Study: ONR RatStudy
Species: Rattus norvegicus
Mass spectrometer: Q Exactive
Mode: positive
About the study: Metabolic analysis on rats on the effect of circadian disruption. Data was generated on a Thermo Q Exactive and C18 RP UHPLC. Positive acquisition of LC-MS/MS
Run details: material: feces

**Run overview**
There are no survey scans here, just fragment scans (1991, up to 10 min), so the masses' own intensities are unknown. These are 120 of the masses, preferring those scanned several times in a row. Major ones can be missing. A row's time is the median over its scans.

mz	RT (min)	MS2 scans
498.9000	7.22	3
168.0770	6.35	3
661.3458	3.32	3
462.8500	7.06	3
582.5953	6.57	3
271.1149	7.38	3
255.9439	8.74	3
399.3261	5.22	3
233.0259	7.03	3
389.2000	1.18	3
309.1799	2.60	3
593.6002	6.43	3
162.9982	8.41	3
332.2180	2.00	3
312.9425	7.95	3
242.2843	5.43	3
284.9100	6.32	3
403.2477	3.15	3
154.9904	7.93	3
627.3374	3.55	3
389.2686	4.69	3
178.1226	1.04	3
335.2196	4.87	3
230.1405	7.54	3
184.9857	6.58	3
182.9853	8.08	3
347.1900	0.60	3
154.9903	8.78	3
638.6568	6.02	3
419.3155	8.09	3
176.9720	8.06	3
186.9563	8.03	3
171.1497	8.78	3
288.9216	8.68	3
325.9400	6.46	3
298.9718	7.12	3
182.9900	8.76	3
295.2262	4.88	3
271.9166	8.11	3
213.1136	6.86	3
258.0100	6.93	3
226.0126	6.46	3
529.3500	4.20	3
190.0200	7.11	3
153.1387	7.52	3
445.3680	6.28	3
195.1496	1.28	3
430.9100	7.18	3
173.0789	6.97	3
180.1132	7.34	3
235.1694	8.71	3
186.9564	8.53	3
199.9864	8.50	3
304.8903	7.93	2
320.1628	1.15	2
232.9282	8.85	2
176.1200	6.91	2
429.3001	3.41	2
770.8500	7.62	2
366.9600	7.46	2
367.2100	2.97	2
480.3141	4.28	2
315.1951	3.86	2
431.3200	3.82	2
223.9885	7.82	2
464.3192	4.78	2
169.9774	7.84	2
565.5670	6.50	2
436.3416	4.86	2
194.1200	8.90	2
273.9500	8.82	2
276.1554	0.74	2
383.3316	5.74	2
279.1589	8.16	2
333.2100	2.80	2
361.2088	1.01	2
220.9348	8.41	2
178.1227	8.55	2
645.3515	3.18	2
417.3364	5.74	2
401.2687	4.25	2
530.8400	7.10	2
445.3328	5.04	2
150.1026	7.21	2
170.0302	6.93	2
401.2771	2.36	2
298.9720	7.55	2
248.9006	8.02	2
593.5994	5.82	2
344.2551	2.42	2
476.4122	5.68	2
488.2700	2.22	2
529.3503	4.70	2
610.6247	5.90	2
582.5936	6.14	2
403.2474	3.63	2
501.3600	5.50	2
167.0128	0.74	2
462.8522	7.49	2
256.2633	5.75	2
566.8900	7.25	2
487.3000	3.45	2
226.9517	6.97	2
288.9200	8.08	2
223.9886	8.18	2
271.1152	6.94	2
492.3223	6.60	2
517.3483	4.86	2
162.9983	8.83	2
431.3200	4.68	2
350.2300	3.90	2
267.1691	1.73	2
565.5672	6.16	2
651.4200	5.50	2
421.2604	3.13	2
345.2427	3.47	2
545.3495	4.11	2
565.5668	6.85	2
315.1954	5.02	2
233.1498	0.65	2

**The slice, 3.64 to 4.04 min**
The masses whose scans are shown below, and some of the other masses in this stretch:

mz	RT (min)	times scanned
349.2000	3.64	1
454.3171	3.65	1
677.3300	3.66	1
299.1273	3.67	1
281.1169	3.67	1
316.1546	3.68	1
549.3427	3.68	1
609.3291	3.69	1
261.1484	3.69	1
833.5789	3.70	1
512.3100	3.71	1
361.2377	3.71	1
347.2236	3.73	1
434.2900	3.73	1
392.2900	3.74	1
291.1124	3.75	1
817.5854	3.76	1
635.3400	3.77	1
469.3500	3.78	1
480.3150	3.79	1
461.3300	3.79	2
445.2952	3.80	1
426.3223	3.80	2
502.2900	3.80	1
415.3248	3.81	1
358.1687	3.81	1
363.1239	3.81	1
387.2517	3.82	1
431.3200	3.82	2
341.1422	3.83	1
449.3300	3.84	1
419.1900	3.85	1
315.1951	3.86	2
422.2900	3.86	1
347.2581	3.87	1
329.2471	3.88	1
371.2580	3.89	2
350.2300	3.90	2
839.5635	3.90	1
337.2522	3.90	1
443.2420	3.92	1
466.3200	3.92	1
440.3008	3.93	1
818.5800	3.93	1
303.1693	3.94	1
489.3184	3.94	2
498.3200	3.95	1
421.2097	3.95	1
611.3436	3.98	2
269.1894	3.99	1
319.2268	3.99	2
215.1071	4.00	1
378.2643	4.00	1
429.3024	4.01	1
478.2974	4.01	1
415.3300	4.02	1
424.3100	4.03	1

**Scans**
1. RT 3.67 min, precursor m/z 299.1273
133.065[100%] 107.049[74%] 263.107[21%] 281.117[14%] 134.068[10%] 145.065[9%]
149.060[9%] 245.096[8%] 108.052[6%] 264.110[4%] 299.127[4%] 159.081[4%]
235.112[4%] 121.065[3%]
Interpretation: Enterolactone, C18H18O4, [M+H]+, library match (level 2). SMILES O=C1OCC(Cc2cccc(O)c2)C1Cc1cccc(O)c1 Isomers are not excluded. Compound class: Furanoid lignans.
Peak assignments:
299.127 C18H19O4+ (precursor)
281.117 C18H17O3+ (loss of H2O)
263.107 C18H15O2+ (loss of 2 H2O)
245.096 C18H13O+ (loss of 3 H2O)
235.112 C17H15O+ (loss of CH2O2 + H2O)
159.081 C11H11O+
149.060 C9H9O2+
145.065 C10H9O+
133.065 C9H9O+
121.065 C8H9O+
107.049 C7H7O+

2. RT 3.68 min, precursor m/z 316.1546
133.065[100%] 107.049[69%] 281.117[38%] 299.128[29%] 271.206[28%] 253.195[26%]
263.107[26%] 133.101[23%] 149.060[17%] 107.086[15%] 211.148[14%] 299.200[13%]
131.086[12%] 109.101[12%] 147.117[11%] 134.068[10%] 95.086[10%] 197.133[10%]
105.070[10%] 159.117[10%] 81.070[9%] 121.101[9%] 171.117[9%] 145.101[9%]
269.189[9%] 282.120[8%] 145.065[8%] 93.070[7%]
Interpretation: Comes out with scan 1, and the two masses fit one molecule, C18H18O4, as [M+H]+ there and [M+NH4]+ here. Tentatively Enterolactone, O=C1OCC(Cc2cccc(O)c2)C1Cc1cccc(O)c1 (C18H18O4, [M+NH4]+). (p = 0.58). Likely class: Furanoid lignans.
Chance of each structure for C18H18O4 [M+NH4]+:
0.58 Enterolactone, O=C1OCC(Cc2cccc(O)c2)C1Cc1cccc(O)c1
0.09 4,4-bis[(3-hydroxyphenyl)methyl]oxolan-2-one, O=C1CC(Cc2cccc(O)c2)(Cc2cccc(O)c2)CO1
0.33 other
Peak assignments:
299.128 C18H19O4+ (loss of NH3)
281.117 C18H17O3+ (loss of H2O + NH3)
263.107 C18H15O2+ (loss of 2 H2O + NH3)
211.148 C16H19+
197.133 C15H17+
171.117 C13H15+
159.117 C12H15+
149.060 C9H9O2+
147.117 C11H15+
145.101 C11H13+
145.065 C10H9O+
133.101 C10H13+
133.065 C9H9O+
131.086 C10H11+
121.101 C9H13+
109.101 C8H13+
107.086 C8H11+
107.049 C7H7O+
105.070 C8H9+
95.086 C7H11+
93.070 C7H9+
81.070 C6H9+

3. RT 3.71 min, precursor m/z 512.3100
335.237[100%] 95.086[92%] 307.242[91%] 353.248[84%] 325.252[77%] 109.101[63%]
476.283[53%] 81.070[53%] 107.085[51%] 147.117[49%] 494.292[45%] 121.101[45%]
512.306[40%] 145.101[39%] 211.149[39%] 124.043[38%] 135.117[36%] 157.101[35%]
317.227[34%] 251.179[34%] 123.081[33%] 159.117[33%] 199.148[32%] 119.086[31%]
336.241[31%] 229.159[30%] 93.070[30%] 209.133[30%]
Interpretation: Small ions: 159.117 C12H15+, 157.101 C12H13+, 147.117 C11H15+, 145.101 C11H13+, 135.117 C10H15+, 121.101 C9H13+, 119.086 C9H11+, 109.101 C8H13+, 107.085 C8H11+, 95.086 C7H11+, 93.070 C7H9+, 81.070 C6H9+. Formula: undetermined. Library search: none.

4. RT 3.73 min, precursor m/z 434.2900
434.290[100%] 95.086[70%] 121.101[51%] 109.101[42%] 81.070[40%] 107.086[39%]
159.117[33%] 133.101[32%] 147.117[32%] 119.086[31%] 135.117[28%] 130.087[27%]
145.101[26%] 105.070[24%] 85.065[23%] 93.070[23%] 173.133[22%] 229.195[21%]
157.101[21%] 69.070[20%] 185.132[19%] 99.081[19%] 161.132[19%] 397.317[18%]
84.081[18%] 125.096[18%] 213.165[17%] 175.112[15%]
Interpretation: Ion formula C25H40NO5+; adduct and structure open. (p = 0.99).
Peak assignments:
434.290 C25H40NO5+ (precursor)
229.195 C17H25+
213.165 C16H21+
185.132 C14H17+
175.112 C12H15O+
173.133 C13H17+
161.132 C12H17+
159.117 C12H15+
157.101 C12H13+
147.117 C11H15+
145.101 C11H13+
135.117 C10H15+
133.101 C10H13+
130.087 C6H12NO2+
125.096 C8H13O+
121.101 C9H13+
119.086 C9H11+
109.101 C8H13+
107.086 C8H11+
105.070 C8H9+
99.081 C6H11O+
95.086 C7H11+
93.070 C7H9+
85.065 C5H9O+
84.081 C5H10N+
81.070 C6H9+
69.070 C5H9+

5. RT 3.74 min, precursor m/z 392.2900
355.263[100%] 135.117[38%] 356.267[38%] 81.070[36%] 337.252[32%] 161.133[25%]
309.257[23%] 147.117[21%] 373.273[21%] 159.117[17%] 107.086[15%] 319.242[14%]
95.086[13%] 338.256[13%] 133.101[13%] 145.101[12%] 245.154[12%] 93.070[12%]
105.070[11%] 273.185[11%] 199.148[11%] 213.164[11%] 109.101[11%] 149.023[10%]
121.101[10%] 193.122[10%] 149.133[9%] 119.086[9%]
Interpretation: Best ion formula, uncertain: C24H39O4+. The selected precursor is its M+1 isotope peak. (p = 0.78)

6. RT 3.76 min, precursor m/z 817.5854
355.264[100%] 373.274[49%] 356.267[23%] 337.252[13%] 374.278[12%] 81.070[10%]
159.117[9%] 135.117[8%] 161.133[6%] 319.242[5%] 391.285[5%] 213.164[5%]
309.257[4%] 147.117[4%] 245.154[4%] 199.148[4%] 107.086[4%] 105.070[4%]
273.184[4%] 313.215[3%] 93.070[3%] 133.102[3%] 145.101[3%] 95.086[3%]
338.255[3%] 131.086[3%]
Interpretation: Ion formula C48H81O10+; adduct and structure open. (p = 1.00). Likely class: Steroids and steroid derivatives.
Peak assignments:
391.285 C24H39O4+
373.274 C24H37O3+
355.264 C24H35O2+
337.252 C24H33O+
319.242 C24H31+
309.257 C23H33+
213.164 C16H21+
161.133 C12H17+
159.117 C12H15+
147.117 C11H15+
135.117 C10H15+
81.070 C6H9+

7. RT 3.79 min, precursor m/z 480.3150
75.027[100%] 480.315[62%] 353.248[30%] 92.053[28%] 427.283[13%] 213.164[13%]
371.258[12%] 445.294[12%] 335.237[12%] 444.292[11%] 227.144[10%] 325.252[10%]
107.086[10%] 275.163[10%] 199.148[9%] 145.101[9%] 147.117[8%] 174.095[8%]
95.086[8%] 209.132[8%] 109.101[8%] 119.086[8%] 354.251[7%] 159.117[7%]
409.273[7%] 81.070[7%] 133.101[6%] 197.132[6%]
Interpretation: Level 3: related to the [M+H]+ ion of a known compound, CSCCNC1CCC2(C)C(C1)CC(O)C1C2CC(O)C2(C)C(C(C)CCC(=O)O)CCC12, with -H2 (-2.0157 Da). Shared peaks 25, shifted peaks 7. So [M+H]+ of C27H45NO4S. The formula is firmer than the structure.
Peak assignments:
480.315 C27H46NO4S+ (precursor)
444.292 C27H42NO2S+ (loss of 2 H2O)
353.248 C24H33O2+
335.237 C24H31O+
227.144 C16H19O+
213.164 C16H21+
209.132 C16H17+
199.148 C15H19+
197.132 C15H17+
159.117 C12H15+
147.117 C11H15+
145.101 C11H13+
133.101 C10H13+
119.086 C9H11+
109.101 C8H13+
107.086 C8H11+
95.086 C7H11+
92.053 C3H10NS+
81.070 C6H9+
75.027 C3H7S+

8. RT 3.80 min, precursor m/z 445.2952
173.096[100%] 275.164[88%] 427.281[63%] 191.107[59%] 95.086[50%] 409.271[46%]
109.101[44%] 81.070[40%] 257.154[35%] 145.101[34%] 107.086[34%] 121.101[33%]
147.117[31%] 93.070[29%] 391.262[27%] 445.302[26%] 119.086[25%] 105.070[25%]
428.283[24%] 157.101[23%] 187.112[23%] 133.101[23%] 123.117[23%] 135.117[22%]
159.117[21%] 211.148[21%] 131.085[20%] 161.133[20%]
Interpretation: Ion formula C27H41O5+; adduct and structure open. (p = 0.99).
Peak assignments:
391.262 C27H35O2+ (loss of 3 H2O)
275.164 C17H23O3+
257.154 C17H21O2+
211.148 C16H19+
191.107 C12H15O2+
187.112 C13H15O+
173.096 C12H13O+
161.133 C12H17+
159.117 C12H15+
157.101 C12H13+
147.117 C11H15+
145.101 C11H13+
135.117 C10H15+
133.101 C10H13+
131.085 C10H11+
123.117 C9H15+
121.101 C9H13+
119.086 C9H11+
109.101 C8H13+
107.086 C8H11+
105.070 C8H9+
95.086 C7H11+
93.070 C7H9+
81.070 C6H9+

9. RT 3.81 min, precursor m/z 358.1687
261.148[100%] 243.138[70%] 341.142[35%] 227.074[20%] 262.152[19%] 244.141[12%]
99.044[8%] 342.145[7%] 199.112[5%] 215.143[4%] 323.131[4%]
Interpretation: Likely formula C17H24O5S ([M+NH4]+, ion C17H28NO5S+). (p = 0.97).
Peak assignments:
341.142 C17H25O5S+ (loss of NH3)
323.131 C17H23O4S+ (loss of H2O + NH3)
261.148 C16H21O3+
243.138 C16H19O2+
227.074 C11H15O3S+
215.143 C15H19O+
199.112 C14H15O+
99.044 C5H7O2+

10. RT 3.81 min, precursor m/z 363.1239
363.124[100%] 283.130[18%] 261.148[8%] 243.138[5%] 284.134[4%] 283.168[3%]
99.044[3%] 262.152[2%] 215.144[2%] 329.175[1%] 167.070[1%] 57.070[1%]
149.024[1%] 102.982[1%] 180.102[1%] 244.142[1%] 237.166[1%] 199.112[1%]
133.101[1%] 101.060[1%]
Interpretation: Elutes with scan 9, and the two masses fit one molecule, C17H24O5S, as [M+NH4]+ there and [M+Na]+ here. So this ion is probably C17H24NaO5S+.
Peak assignments:
363.124 C17H24NaO5S+ (precursor)
283.168 C17H24NaO2+ (loss of SO3)
283.130 C16H20NaO3+ (loss of CH4O2S)
261.148 C16H21O3+
215.144 C15H19O+
167.070 C9H11O3+
149.024 C8H5O3+
102.982 CH4NaO2S+
99.044 C5H7O2+
57.070 C4H9+

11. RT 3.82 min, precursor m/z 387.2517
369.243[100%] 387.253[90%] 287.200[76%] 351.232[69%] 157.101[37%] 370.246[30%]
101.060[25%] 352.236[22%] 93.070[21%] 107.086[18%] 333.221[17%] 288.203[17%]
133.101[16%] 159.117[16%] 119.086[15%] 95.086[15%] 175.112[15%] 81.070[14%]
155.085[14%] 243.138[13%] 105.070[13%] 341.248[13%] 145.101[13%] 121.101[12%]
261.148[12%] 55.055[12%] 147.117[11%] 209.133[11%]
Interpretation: Ion formula C24H35O4+; adduct and structure open. (p = 1.00). Likely class: Steroids and steroid derivatives.
Peak assignments:
387.253 C24H35O4+ (precursor)
369.243 C24H33O3+ (loss of H2O)
351.232 C24H31O2+ (loss of 2 H2O)
341.248 C23H33O2+ (loss of CH2O2)
333.221 C24H29O+ (loss of 3 H2O)
287.200 C19H27O2+
261.148 C16H21O3+
243.138 C16H19O2+
209.133 C16H17+
175.112 C12H15O+
159.117 C12H15+
157.101 C12H13+
155.085 C12H11+
147.117 C11H15+
145.101 C11H13+
133.101 C10H13+
121.101 C9H13+
119.086 C9H11+
107.086 C8H11+
105.070 C8H9+
101.060 C5H9O2+
95.086 C7H11+
93.070 C7H9+
81.070 C6H9+
55.055 C4H7+

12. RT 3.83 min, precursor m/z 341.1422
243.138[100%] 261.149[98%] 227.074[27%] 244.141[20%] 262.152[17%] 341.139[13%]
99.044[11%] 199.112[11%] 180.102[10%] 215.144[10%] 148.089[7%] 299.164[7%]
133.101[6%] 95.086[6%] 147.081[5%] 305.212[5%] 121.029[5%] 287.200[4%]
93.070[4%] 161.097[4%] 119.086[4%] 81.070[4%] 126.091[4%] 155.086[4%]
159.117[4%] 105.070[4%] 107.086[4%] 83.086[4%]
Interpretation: Comes out with scan 9, and the two masses fit one molecule, C17H24O5S, as [M+NH4]+ there and [M+H]+ here. So this ion is probably C17H25O5S+.
Peak assignments:
341.139 C17H25O5S+ (precursor)
261.149 C16H21O3+ (loss of CH4O2S)
243.138 C16H19O2+
227.074 C11H15O3S+
215.144 C15H19O+
199.112 C14H15O+
161.097 C11H13O+
155.086 C12H11+
147.081 C10H11O+
133.101 C10H13+
121.029 C7H5O2+
119.086 C9H11+
99.044 C5H7O2+
95.086 C7H11+
93.070 C7H9+
81.070 C6H9+

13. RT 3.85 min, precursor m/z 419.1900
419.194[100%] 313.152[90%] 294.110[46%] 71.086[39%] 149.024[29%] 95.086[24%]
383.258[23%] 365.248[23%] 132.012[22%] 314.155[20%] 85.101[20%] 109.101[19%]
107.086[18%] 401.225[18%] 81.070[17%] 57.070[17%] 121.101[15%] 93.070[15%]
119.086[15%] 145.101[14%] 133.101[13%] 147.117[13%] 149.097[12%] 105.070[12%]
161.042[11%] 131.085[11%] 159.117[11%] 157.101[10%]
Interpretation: Neutral losses: C12H20O10 to 95.086. Small ions: 159.117 C12H15+, 157.101 C12H13+, 149.097 C10H13O+, 147.117 C11H15+, 145.101 C11H13+, 133.101 C10H13+, 131.085 C10H11+, 121.101 C9H13+, 119.086 C9H11+, 109.101 C8H13+, 107.086 C8H11+, 105.070 C8H9+, 95.086 C7H11+, 93.070 C7H9+, 85.101 C6H13+, 81.070 C6H9+, 71.086 C5H11+, 57.070 C4H9+. Formula: undetermined. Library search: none.

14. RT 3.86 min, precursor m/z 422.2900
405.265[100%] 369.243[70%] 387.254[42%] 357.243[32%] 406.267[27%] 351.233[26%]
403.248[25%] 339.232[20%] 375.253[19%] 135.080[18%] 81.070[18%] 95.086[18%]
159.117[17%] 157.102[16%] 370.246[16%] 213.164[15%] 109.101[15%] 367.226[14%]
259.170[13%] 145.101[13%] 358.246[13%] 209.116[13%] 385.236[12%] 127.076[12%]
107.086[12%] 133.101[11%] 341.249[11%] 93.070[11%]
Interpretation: Likely formula C24H36O5 ([M+NH4]+, ion C24H40NO5+). (p = 0.98). Likely class: Steroids and steroid derivatives.
Peak assignments:
405.265 C24H37O5+ (loss of NH3)
387.254 C24H35O4+ (loss of H2O + NH3)
375.253 C23H35O4+ (loss of CH5NO)
369.243 C24H33O3+ (loss of 2 H2O + NH3)
357.243 C23H33O3+
351.233 C24H31O2+
341.249 C23H33O2+
339.232 C23H31O2+
259.170 C17H23O2+
213.164 C16H21+
209.116 C12H17O3+
159.117 C12H15+
157.102 C12H13+
145.101 C11H13+
135.080 C9H11O+
133.101 C10H13+
127.076 C7H11O2+
109.101 C8H13+
107.086 C8H11+
95.086 C7H11+
93.070 C7H9+
81.070 C6H9+

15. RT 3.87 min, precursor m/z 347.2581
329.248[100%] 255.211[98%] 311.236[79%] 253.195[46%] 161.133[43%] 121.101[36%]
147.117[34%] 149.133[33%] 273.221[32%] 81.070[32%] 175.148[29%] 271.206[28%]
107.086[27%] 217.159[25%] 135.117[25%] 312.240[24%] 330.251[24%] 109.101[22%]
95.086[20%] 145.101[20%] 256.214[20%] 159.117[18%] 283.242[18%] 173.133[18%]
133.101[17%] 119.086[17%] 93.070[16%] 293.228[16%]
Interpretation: Ion formula C22H35O3+; adduct and structure open. (p = 1.00). Likely class: Steroids and steroid derivatives.
Chance of each structure:
0.13 CC1C(=O)OC2CC3C4CCC5CC(O)CCC5(C)C4CCC3(C)C21 as [M+H]+
0.06 Dinordeoxycholic acid, CC(C(=O)O)C1CCC2C3CCC4CC(O)CCC4(C)C3CC(O)C12C as [M+H-H2O]+
0.04 Bis-nor-chenodeoxycholic-acid, CC(C(=O)O)C1CCC2C3C(O)CC4CC(O)CCC4(C)C3CCC12C as [M+H-H2O]+
0.77 other
Peak assignments:
329.248 C22H33O2+ (loss of H2O)
311.236 C22H31O+ (loss of 2 H2O)
293.228 C22H29+ (loss of 3 H2O)
283.242 C21H31+ (loss of CH2O2 + H2O)
273.221 C19H29O+ (loss of C3H6O2)
271.206 C19H27O+ (loss of C3H8O2)
255.211 C19H27+ (loss of C3H8O3)
253.195 C19H25+
217.159 C15H21O+
175.148 C13H19+
173.133 C13H17+
161.133 C12H17+
159.117 C12H15+
149.133 C11H17+
147.117 C11H15+
145.101 C11H13+
135.117 C10H15+
133.101 C10H13+
121.101 C9H13+
119.086 C9H11+
109.101 C8H13+
107.086 C8H11+
95.086 C7H11+
93.070 C7H9+
81.070 C6H9+

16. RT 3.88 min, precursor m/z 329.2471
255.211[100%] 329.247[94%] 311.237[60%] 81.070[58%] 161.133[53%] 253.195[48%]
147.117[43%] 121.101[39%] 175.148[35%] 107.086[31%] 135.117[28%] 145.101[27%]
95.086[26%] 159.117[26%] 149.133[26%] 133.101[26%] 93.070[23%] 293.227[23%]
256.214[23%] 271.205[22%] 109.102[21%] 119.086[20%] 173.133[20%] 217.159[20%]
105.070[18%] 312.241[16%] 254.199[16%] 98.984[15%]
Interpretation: Ion formula C22H33O2+; adduct and structure open. (p = 1.00). Likely class: Steroids and steroid derivatives.
Peak assignments:
329.247 C22H33O2+ (precursor)
311.237 C22H31O+ (loss of H2O)
293.227 C22H29+ (loss of 2 H2O)
271.205 C19H27O+ (loss of C3H6O)
255.211 C19H27+ (loss of C3H6O2)
253.195 C19H25+ (loss of C3H8O2)
217.159 C15H21O+
175.148 C13H19+
173.133 C13H17+
161.133 C12H17+
159.117 C12H15+
149.133 C11H17+
147.117 C11H15+
145.101 C11H13+
135.117 C10H15+
133.101 C10H13+
121.101 C9H13+
119.086 C9H11+
109.102 C8H13+
107.086 C8H11+
105.070 C8H9+
95.086 C7H11+
93.070 C7H9+
81.070 C6H9+

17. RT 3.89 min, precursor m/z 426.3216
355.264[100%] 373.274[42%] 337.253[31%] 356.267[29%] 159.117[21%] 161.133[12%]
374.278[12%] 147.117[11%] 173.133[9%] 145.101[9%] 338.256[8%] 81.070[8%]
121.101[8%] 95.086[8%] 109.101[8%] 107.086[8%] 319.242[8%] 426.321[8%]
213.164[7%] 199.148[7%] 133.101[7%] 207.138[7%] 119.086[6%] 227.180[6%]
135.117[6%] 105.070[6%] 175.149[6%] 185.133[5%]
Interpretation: Level 3: C24H40O5 | [M+NH4]+ | cholic acid or isomer | CC(CCC(=O)O)C1CCC2C3C(O)CC4CC(O)CCC4(C)C3CC(O)C12C.
Peak assignments:
426.321 C24H44NO5+ (precursor)
373.274 C24H37O3+ (loss of 2 H2O + NH3)
355.264 C24H35O2+
337.253 C24H33O+
227.180 C17H23+
213.164 C16H21+
207.138 C13H19O2+
199.148 C15H19+
185.133 C14H17+
175.149 C13H19+
173.133 C13H17+
161.133 C12H17+
159.117 C12H15+
147.117 C11H15+
145.101 C11H13+
135.117 C10H15+
133.101 C10H13+
121.101 C9H13+
119.086 C9H11+
109.101 C8H13+
107.086 C8H11+
105.070 C8H9+
95.086 C7H11+
81.070 C6H9+

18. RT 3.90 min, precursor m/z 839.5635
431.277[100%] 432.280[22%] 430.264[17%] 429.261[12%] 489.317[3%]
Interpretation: Ion formula C48H80NaO10+; adduct and structure open. (p = 1.00) Likely class: Steroids and steroid derivatives.

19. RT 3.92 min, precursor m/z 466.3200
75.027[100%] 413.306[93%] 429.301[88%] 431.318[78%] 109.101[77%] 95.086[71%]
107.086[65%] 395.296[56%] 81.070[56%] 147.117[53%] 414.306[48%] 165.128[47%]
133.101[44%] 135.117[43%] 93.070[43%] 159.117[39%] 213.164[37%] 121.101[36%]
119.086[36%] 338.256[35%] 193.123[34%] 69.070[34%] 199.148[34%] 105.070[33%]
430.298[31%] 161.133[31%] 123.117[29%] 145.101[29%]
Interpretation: Neutral losses: 2 H2O to 430.298. Small ions: 161.133 C12H17+, 159.117 C12H15+, 147.117 C11H15+, 145.101 C11H13+, 135.117 C10H15+, 133.101 C10H13+, 123.117 C9H15+, 121.101 C9H13+, 119.086 C9H11+, 109.101 C8H13+, 107.086 C8H11+, 105.070 C8H9+, 95.086 C7H11+, 93.070 C7H9+, 81.070 C6H9+, 69.070 C5H9+. Formula: undetermined. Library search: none.

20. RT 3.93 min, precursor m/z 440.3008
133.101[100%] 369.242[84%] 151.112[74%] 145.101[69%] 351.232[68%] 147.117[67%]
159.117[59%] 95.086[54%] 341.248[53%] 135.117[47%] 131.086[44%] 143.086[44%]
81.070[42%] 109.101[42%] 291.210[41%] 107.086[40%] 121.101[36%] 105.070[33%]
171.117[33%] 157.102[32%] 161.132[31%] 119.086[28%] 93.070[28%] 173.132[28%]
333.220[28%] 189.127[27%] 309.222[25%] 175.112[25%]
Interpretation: Likely formula C24H38O6 ([M+NH4]+, ion C24H42NO6+). (p = 0.98).
Peak assignments:
369.242 C24H33O3+
351.232 C24H31O2+
341.248 C23H33O2+
309.222 C22H29O+
291.210 C22H27+
189.127 C13H17O+
175.112 C12H15O+
173.132 C13H17+
171.117 C13H15+
161.132 C12H17+
159.117 C12H15+
157.102 C12H13+
151.112 C10H15O+
147.117 C11H15+
145.101 C11H13+
143.086 C11H11+
135.117 C10H15+
133.101 C10H13+
131.086 C10H11+
121.101 C9H13+
119.086 C9H11+
109.101 C8H13+
107.086 C8H11+
105.070 C8H9+
95.086 C7H11+
93.070 C7H9+
81.070 C6H9+

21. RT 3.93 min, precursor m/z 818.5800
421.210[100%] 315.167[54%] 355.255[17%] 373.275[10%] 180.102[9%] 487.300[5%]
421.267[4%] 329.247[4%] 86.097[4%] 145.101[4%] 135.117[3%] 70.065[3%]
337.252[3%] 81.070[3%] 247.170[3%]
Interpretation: Best ion formula, uncertain: C48H81O10+. The selected precursor is its M+1 isotope peak.

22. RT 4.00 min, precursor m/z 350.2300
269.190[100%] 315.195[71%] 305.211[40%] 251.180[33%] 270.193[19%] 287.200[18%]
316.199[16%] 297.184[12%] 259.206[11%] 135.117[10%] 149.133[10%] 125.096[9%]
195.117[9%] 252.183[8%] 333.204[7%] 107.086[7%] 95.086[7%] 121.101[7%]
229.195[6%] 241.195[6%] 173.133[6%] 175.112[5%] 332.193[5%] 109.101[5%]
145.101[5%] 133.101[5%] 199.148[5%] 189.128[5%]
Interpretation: Likely formula C20H28O4 ([M+NH4]+, ion C20H32NO4+). (p = 0.95).
Peak assignments:
333.204 C20H29O4+ (loss of NH3)
315.195 C20H27O3+ (loss of H2O + NH3)
305.211 C19H29O3+ (loss of CH3NO)
297.184 C20H25O2+ (loss of 2 H2O + NH3)
287.200 C19H27O2+ (loss of CH5NO2)
269.190 C19H25O+
259.206 C18H27O+ (loss of C2H5NO3)
251.180 C19H23+
241.195 C18H25+
229.195 C17H25+
199.148 C15H19+
189.128 C13H17O+
175.112 C12H15O+
173.133 C13H17+
149.133 C11H17+
145.101 C11H13+
135.117 C10H15+
133.101 C10H13+
125.096 C8H13O+
121.101 C9H13+
109.101 C8H13+
107.086 C8H11+
95.086 C7H11+

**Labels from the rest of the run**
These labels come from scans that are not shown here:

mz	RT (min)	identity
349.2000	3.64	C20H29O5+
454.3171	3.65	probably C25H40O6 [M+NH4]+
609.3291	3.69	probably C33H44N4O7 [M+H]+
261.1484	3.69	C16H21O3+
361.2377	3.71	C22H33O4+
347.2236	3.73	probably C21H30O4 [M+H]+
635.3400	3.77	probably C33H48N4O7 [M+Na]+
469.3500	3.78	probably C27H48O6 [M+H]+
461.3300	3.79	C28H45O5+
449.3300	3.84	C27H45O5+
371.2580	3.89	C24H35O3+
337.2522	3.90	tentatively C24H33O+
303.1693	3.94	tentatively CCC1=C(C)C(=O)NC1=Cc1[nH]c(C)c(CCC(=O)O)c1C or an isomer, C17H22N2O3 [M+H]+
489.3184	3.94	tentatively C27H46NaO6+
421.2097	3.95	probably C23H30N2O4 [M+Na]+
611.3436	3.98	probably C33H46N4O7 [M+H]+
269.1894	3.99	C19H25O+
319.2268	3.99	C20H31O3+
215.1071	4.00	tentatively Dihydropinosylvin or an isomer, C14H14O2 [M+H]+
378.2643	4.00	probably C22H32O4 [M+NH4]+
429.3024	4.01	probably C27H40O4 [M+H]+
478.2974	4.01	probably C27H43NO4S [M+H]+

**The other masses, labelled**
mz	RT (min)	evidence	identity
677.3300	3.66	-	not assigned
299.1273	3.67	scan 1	putatively Enterolactone, C18H18O4 [M+H]+
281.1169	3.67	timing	probably [M+H-H2O]+ of the molecule that gives 299.1273 (putatively Enterolactone)
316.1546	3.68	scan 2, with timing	probably [M+NH4]+ of the molecule that gives 299.1273 (putatively Enterolactone)
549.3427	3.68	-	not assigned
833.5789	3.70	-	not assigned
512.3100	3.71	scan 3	not assigned
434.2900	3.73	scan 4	C25H40NO5+
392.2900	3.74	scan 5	perhaps an isotope peak of C24H39O4+
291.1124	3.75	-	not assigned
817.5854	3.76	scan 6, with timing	probably [2M+H]+ of the molecule that gives 426.3223 (tentatively cholic acid or an isomer)
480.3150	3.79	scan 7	probably C27H45NO4S [M+H]+
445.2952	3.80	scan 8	C27H41O5+
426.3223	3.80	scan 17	tentatively cholic acid or an isomer, C24H40O5 [M+NH4]+
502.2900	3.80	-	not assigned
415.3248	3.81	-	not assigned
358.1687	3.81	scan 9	probably C17H24O5S [M+NH4]+
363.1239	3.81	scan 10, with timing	probably [M+Na]+ of the molecule that gives 358.1687 (C17H24O5S)
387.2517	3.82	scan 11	C24H35O4+
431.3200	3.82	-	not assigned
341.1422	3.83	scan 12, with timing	probably [M+H]+ of the molecule that gives 358.1687 (C17H24O5S)
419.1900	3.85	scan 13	not assigned
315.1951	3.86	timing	probably [M+H-H2O]+ of the molecule that gives 350.2300 (C20H28O4)
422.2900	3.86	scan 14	probably C24H36O5 [M+NH4]+
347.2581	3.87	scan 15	C22H35O3+
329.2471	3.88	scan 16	C22H33O2+
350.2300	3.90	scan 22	probably C20H28O4 [M+NH4]+
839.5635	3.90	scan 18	C48H80NaO10+
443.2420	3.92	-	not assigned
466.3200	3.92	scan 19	not assigned
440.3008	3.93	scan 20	probably C24H38O6 [M+NH4]+
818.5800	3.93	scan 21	perhaps an isotope peak of C48H81O10+
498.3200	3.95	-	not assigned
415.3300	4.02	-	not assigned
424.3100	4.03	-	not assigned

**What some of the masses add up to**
- At 3.67 min, 3 masses probably come from one molecule, putatively Enterolactone (C18H18O4): 299.1273 [M+H]+, 316.1546 [M+NH4]+ and 281.1169 [M+H-H2O]+.
- At 3.80 min, 2 masses probably come from one molecule, tentatively cholic acid or an isomer (C24H40O5): 426.3223 [M+NH4]+ and 817.5854 [2M+H]+.
- At 3.81 min, 3 masses probably come from one molecule, C17H24O5S: 358.1687 [M+NH4]+, 341.1422 [M+H]+ and 363.1239 [M+Na]+.
- At 3.90 min, 2 masses probably come from one molecule, C20H28O4: 350.2300 [M+NH4]+ and 315.1951 [M+H-H2O]+.